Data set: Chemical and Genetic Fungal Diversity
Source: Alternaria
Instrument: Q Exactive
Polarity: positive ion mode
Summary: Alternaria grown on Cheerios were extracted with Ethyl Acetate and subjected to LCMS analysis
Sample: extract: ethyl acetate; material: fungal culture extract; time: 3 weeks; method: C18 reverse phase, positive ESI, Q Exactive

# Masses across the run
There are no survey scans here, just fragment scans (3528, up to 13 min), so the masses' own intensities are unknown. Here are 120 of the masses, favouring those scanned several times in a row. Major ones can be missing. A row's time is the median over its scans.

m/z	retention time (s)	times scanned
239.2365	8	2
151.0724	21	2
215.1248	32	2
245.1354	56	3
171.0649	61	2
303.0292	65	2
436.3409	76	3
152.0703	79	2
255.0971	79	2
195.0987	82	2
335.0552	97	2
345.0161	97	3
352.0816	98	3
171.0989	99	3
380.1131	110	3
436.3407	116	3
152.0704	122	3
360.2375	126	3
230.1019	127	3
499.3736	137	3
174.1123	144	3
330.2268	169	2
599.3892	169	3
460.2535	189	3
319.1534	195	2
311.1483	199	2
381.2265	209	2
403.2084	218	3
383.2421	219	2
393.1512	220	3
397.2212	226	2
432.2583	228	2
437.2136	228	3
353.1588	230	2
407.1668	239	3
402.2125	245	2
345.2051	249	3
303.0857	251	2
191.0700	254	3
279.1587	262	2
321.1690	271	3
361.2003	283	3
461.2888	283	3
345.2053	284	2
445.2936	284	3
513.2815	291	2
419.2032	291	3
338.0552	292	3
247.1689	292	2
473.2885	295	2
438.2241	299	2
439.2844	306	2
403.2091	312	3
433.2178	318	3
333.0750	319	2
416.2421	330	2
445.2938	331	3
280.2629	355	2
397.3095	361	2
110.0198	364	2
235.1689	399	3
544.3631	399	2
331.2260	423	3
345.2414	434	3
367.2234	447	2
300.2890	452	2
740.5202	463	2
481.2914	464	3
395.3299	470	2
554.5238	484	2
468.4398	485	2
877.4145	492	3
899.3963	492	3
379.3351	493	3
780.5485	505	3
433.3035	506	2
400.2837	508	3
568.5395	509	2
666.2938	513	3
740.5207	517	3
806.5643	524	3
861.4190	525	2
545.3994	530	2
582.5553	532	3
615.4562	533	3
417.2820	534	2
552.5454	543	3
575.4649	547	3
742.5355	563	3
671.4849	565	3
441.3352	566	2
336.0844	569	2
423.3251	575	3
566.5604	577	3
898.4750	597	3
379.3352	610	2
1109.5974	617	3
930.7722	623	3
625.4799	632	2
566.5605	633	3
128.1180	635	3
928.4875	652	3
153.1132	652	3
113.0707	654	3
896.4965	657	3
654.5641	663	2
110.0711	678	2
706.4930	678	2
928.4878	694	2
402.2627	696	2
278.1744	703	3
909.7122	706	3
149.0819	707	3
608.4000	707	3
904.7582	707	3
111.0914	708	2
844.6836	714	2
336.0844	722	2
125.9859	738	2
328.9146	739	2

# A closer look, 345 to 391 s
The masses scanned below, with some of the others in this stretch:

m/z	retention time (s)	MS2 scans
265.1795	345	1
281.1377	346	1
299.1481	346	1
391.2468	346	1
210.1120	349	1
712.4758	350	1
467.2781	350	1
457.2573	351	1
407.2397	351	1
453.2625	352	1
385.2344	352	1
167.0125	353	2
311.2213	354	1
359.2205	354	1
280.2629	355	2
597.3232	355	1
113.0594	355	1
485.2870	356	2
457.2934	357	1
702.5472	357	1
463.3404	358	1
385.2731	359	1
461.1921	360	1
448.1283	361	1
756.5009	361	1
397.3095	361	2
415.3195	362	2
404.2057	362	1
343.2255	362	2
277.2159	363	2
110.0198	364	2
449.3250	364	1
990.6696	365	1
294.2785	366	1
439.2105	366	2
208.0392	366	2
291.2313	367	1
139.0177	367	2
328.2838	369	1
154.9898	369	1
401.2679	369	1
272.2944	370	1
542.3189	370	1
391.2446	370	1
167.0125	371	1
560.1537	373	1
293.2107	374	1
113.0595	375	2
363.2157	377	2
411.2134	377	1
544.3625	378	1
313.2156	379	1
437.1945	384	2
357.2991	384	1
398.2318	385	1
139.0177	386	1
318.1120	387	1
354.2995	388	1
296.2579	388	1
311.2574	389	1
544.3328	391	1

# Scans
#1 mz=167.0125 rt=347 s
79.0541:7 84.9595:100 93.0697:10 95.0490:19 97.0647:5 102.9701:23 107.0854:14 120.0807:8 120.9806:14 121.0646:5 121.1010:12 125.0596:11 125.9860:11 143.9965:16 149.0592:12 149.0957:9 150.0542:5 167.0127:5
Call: Reads as calcium adduct ion (CaC5H7N2O2+). A better scan would help confirm this. (p = 0.87)

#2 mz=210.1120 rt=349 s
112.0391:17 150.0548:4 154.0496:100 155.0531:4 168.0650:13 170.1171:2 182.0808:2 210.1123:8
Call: Ion C11H16NO3+, likely [M+H]+ of C11H15NO3; structure open. (p = 0.88).
Fragment ions: 112.0391 C5H6NO2+ (loss of C6H10O) | 150.0548 C8H8NO2+ (loss of C3H8O) | 154.0496 C7H8NO3+ (loss of C4H8) | 168.0650 C8H10NO3+ (loss of C3H6) | 210.1123 C11H16NO3+ (precursor)

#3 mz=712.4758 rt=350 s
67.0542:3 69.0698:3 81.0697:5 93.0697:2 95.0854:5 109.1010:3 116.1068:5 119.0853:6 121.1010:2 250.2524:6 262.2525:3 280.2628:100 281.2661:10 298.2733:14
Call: By mass alone: 119.0853 C9H11+, 116.1068 C6H14NO+, 81.0697 C6H9+. Formula candidates: C42H66NO8+, score 0.32.

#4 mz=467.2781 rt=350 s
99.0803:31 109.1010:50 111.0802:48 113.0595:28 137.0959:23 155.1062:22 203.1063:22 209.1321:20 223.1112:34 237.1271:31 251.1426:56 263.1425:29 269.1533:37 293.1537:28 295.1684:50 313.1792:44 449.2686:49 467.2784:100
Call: The ion is C29H39O5+. (p = 0.93).
Fragment ions: 99.0803 C6H11O+ | 109.1010 C8H13+ | 111.0802 C7H11O+ | 113.0595 C6H9O2+ | 137.0959 C9H13O+ | 155.1062 C9H15O2+ | 203.1063 C13H15O2+ | 209.1321 C16H17+ | 223.1112 C16H15O+ | 237.1271 C17H17O+ | 251.1426 C18H19O+ | 263.1425 C19H19O+ | 269.1533 C18H21O2+ | 293.1537 C20H21O2+ | 295.1684 C20H23O2+ | 313.1792 C20H25O3+ | 449.2686 C29H37O4+ (loss of H2O) | 467.2784 C29H39O5+ (precursor)

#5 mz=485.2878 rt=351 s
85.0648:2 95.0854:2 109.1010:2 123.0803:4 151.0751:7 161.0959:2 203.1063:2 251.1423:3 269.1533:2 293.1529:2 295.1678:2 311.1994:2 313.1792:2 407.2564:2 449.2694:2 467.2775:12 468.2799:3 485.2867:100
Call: Best ion formula, uncertain: C27H42NaO6+. A better scan would help confirm this. (p = 0.84).
Fragment ions: 85.0648 C5H9O+ | 95.0854 C7H11+ | 109.1010 C8H13+ | 123.0803 C8H11O+ | 151.0751 C9H11O2+ | 161.0959 C11H13O+ | 203.1063 C13H15O2+ | 251.1423 C18H19O+ | 269.1533 C18H21O2+ | 311.1994 C21H27O2+ | 313.1792 C20H25O3+ | 407.2564 C27H35O3+ | 467.2775 C27H40NaO5+ (loss of H2O) | 485.2867 C27H42NaO6+ (precursor)
Possible structures for C27H42O6 [M+Na]+ (probability): shidasterone, CC1(C)CCC(C(C)(O)C2CCC3(O)C4=CC(=O)C5CC(O)C(O)CC5(C)C4CCC23C)O1, p=19% | Podecdysone B, CC(C)(O)CCC(O)C(C)(O)C1CC=C2C3=C(CCC21C)C1(C)CC(O)C(O)CC1C(=O)C3, p=4% | none of these, p=77%

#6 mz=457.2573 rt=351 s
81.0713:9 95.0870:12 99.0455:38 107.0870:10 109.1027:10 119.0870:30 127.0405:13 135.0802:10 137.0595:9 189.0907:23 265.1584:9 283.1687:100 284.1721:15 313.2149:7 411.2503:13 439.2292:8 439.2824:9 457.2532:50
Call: By mass alone: 137.0595 C8H9O2+, 135.0802 C9H11O+.

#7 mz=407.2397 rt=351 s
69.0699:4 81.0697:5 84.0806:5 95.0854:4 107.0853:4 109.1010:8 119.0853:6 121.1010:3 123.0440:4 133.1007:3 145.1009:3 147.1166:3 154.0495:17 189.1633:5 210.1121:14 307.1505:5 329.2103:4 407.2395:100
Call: By mass alone: 154.0495 C7H8NO3+, 147.1166 C11H15+, 145.1009 C11H13+, 133.1007 C10H13+, 123.0440 C7H7O2+, 119.0853 C9H11+, 109.1010 C8H13+, 107.0853 C8H11+, 95.0854 C7H11+, 84.0806 C5H10N+, 81.0697 C6H9+, 69.0699 C5H9+.

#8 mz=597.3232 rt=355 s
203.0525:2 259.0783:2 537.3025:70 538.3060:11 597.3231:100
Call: Ion C29H50NaO11+, likely [M+Na]+ of C29H50O11; structure open. (p = 0.99).
Fragment ions: 537.3025 C27H46NaO9+ (loss of C2H4O2) | 597.3231 C29H50NaO11+ (precursor)

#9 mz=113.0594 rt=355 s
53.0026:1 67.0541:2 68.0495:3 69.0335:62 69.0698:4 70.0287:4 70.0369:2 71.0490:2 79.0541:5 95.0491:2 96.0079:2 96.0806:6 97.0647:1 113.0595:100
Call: [M+H-H2O]+ of C6H10O3; best candidate, uncertain: (Hydroxyethyl)methacrylate, C=C(C)C(=O)OCCO. (p = 0.67).
Fragment ions: 69.0335 C4H5O+ (loss of C2H4O) | 69.0698 C5H9+ (loss of CO2) | 113.0595 C6H9O2+ (precursor)
Possible structures for C6H10O3 [M+H-H2O]+ (probability): (Hydroxyethyl)methacrylate, C=C(C)C(=O)OCCO, p=67% | none of these, p=33%

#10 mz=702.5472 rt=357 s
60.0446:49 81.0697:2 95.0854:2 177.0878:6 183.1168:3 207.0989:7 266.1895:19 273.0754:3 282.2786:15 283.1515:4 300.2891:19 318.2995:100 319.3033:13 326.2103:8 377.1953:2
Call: By mass alone: 60.0446 C2H6NO+. Formula candidates: C37H77NNaO9+, score 0.08.

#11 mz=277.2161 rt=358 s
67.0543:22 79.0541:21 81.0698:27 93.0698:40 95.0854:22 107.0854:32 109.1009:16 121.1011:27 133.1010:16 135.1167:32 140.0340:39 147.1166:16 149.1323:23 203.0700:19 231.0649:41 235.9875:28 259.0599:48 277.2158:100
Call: The ion is C18H29O2+. (p = 1.00). Likely class: Fatty Acyls.
Fragment ions: 67.0543 C5H7+ | 79.0541 C6H7+ | 81.0698 C6H9+ | 93.0698 C7H9+ | 95.0854 C7H11+ | 107.0854 C8H11+ | 109.1009 C8H13+ | 133.1010 C10H13+ | 135.1167 C10H15+ | 147.1166 C11H15+ | 149.1323 C11H17+ | 277.2158 C18H29O2+ (precursor)

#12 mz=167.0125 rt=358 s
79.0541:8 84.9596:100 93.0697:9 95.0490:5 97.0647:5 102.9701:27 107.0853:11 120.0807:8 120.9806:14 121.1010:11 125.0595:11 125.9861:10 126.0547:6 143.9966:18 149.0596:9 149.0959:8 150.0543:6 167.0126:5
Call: Reads as inorganic or metal-containing ion. (p = 0.80)

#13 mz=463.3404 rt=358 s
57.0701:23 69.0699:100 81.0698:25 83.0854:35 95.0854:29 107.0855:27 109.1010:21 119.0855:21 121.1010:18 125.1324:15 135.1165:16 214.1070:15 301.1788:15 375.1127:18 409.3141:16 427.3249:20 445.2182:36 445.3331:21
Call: The ion is C28H47O5+. (p = 1.00). Likely class: Steroids and steroid derivatives.
Fragment ions: 57.0701 C4H9+ | 69.0699 C5H9+ | 81.0698 C6H9+ | 83.0854 C6H11+ | 95.0854 C7H11+ | 107.0855 C8H11+ | 109.1010 C8H13+ | 119.0855 C9H11+ | 125.1324 C9H17+ | 135.1165 C10H15+

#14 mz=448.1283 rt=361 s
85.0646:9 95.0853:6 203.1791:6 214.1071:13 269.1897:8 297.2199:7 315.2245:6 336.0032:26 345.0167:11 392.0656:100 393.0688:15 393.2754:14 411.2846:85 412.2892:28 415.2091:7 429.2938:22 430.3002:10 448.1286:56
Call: Losses from the precursor: C4H8 to 392.0656. By mass alone: 95.0853 C7H11+, 85.0646 C5H9O+.

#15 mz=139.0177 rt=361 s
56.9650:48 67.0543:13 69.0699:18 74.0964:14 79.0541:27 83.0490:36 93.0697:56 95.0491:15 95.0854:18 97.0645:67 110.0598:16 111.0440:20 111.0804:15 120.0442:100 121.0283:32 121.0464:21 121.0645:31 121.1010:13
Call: Unknown.

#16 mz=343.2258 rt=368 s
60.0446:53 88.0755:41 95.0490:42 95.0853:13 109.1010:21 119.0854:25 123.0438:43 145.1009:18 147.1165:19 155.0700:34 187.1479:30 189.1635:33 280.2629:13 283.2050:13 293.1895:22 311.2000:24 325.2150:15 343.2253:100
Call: The ion is C22H31O3+. (p = 0.98).
Fragment ions: 95.0490 C6H7O+ | 95.0853 C7H11+ | 109.1010 C8H13+ | 119.0854 C9H11+ | 123.0438 C7H7O2+ | 145.1009 C11H13+ | 147.1165 C11H15+ | 155.0700 C8H11O3+ | 187.1479 C14H19+ | 189.1635 C14H21+ | 283.2050 C20H27O+ (loss of C2H4O2) | 293.1895 C21H25O+ | 311.2000 C21H27O2+ (loss of CH4O) | 325.2150 C22H29O2+ (loss of H2O) | 343.2253 C22H31O3+ (precursor)

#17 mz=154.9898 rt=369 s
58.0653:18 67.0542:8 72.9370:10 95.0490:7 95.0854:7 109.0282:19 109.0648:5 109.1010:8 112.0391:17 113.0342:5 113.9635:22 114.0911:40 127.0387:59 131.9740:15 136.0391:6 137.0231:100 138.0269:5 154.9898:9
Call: Reads as iron adduct ion (FeC4H7N2O+). A better scan would help confirm this. (p = 0.91)

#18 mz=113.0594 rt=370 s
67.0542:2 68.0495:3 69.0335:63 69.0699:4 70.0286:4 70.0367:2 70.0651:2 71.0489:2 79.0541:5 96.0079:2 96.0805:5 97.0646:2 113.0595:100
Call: [M+H-H2O]+ of C6H10O3; best candidate, uncertain: (Hydroxyethyl)methacrylate, C=C(C)C(=O)OCCO. (p = 0.67).
Fragment ions: 69.0335 C4H5O+ (loss of C2H4O) | 69.0699 C5H9+ (loss of CO2) | 113.0595 C6H9O2+ (precursor)
Possible structures for C6H10O3 [M+H-H2O]+ (probability): (Hydroxyethyl)methacrylate, C=C(C)C(=O)OCCO, p=67% | none of these, p=33%

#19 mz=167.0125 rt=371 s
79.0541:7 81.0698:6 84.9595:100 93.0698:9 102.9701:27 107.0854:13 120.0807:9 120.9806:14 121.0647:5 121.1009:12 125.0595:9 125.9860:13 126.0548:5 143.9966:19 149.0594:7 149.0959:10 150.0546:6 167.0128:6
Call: Reads as calcium adduct ion (CaC5H7N2O2+). A better scan would help confirm this. (p = 0.84)

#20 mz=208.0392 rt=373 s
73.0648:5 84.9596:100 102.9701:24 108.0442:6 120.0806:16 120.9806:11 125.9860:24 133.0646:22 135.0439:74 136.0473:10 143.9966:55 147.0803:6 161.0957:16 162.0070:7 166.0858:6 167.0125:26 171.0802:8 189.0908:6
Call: Reads as calcium adduct ion (CaC7H10N3O2+). A better scan would help confirm this. (p = 0.79)

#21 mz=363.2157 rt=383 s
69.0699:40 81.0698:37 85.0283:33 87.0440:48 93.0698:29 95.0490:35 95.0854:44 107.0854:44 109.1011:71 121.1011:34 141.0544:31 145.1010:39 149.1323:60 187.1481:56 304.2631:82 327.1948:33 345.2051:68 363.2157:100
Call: Ion C21H31O5+, likely [M+H]+ of C21H30O5; structure open. (p = 0.86).
Fragment ions: 69.0699 C5H9+ | 81.0698 C6H9+ | 85.0283 C4H5O2+ | 87.0440 C4H7O2+ | 93.0698 C7H9+ | 95.0490 C6H7O+ | 95.0854 C7H11+ | 107.0854 C8H11+ | 109.1011 C8H13+ | 141.0544 C7H9O3+ | 145.1010 C11H13+ | 149.1323 C11H17+ | 187.1481 C14H19+ | 327.1948 C21H27O3+ (loss of 2 H2O) | 345.2051 C21H29O4+ (loss of H2O) | 363.2157 C21H31O5+ (precursor)

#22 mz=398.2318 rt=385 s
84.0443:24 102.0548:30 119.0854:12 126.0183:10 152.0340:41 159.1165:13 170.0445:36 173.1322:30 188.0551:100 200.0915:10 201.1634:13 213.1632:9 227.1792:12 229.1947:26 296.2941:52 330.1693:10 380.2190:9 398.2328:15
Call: Ion C24H32NO4+, likely [M+H]+ of C24H31NO4; structure open. (p = 0.92). Likely class: Pyrrolines.
Fragment ions: 84.0443 C4H6NO+ | 102.0548 C4H8NO2+ | 119.0854 C9H11+ | 126.0183 C5H4NO3+ | 152.0340 C7H6NO3+ | 159.1165 C12H15+ | 170.0445 C7H8NO4+ | 173.1322 C13H17+ | 200.0915 C9H14NO4+ | 201.1634 C15H21+ | 213.1632 C16H21+ | 227.1792 C17H23+ | 229.1947 C17H25+ | 330.1693 C19H24NO4+ (loss of C5H8) | 398.2328 C24H32NO4+ (precursor)
Possible structures for C24H31NO4 [M+H]+ (probability): Altercrasin E, CC=CC1C=C2C=CC3CC(C)CCC3C2(C)C(=O)C12C(=O)NC(C(C)O)C2=O, p=15% | CC=CC=CC1C=CC2CC(C)C=CC2C1(C)C(O)=C1C(=O)NC(C(C)O)C1=O (in silico), p=10% | none of these, p=75%

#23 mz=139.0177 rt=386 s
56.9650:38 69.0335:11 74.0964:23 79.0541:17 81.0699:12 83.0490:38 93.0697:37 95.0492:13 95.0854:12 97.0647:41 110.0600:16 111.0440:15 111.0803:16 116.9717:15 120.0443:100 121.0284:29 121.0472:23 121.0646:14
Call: Reads as calcium adduct ion (CaC4H7N2O+). A better scan would help confirm this. (p = 0.77)

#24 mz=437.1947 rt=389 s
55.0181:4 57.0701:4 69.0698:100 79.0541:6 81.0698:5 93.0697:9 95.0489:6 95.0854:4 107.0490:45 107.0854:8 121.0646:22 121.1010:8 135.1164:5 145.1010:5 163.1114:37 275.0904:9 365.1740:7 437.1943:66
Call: Best ion formula, uncertain: C26H29O6+. (p = 0.56).
Fragment ions: 55.0181 C3H3O+ | 69.0698 C5H9+ | 79.0541 C6H7+ | 81.0698 C6H9+ | 93.0697 C7H9+ | 95.0489 C6H7O+ | 95.0854 C7H11+ | 107.0490 C7H7O+ | 107.0854 C8H11+ | 121.0646 C8H9O+ | 135.1164 C10H15+ | 145.1010 C11H13+ | 163.1114 C11H15O+ | 275.0904 C15H15O5+ | 365.1740 C23H25O4+ (loss of C3H4O2) | 437.1943 C26H29O6+ (precursor)

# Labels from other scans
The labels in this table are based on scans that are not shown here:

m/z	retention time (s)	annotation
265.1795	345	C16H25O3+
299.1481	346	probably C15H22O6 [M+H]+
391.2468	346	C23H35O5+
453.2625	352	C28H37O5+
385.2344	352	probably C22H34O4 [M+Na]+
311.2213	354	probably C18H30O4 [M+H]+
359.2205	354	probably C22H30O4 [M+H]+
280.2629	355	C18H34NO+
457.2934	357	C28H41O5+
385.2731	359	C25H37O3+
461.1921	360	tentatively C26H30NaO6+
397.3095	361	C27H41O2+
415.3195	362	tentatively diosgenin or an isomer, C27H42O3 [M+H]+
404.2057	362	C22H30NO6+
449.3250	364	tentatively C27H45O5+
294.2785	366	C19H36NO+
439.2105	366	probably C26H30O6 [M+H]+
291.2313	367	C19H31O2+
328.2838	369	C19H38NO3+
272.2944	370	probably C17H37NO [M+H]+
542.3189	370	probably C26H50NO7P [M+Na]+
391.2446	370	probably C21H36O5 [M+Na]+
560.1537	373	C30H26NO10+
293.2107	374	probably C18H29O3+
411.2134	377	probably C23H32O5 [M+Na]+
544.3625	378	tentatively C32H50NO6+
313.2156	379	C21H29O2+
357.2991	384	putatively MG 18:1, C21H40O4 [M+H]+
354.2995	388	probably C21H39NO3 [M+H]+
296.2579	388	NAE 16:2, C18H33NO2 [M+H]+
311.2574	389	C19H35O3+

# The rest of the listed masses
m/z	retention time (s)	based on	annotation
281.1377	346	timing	probably [M+H-H2O]+ of the molecule that gives 299.1481 (C15H22O6)
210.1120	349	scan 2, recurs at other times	probably C11H15NO3 [M+H]+ (perhaps background, or a peak's tail)
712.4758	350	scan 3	unassigned
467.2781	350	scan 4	C29H39O5+
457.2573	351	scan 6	unassigned
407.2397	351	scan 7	unassigned
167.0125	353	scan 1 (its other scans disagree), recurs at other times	probably a calcium adduct ion (perhaps background, or a peak's tail)
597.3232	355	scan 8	probably C29H50O11 [M+Na]+
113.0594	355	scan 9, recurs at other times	tentatively (Hydroxyethyl)methacrylate, C6H10O3 [M+H-H2O]+, usually a lab contaminant (perhaps background, or a peak's tail)
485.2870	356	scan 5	tentatively C27H42NaO6+
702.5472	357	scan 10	unassigned
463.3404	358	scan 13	C28H47O5+
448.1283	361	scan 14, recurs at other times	unassigned (perhaps background, or a peak's tail)
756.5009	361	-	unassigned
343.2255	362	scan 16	C22H31O3+
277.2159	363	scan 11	C18H29O2+
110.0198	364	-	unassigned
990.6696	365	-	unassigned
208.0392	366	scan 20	probably a calcium adduct ion
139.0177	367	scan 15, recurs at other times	unassigned (perhaps background, or a peak's tail)
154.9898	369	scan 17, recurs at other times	probably an iron adduct ion (perhaps background, or a peak's tail)
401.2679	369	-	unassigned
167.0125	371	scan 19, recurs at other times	probably a calcium adduct ion (perhaps background, or a peak's tail)
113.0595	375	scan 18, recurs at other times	tentatively (Hydroxyethyl)methacrylate, C6H10O3 [M+H-H2O]+, usually a lab contaminant (perhaps background, or a peak's tail)
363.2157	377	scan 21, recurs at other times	probably C21H30O5 [M+H]+ (perhaps background, or a peak's tail)
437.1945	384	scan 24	tentatively C26H29O6+
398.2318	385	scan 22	probably C24H31NO4 [M+H]+
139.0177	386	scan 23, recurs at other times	probably a calcium adduct ion (perhaps background, or a peak's tail)
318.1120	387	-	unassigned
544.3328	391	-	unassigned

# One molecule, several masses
- At 346 s, 2 masses probably come from one molecule, C15H22O6: 299.1481 [M+H]+ and 281.1377 [M+H-H2O]+.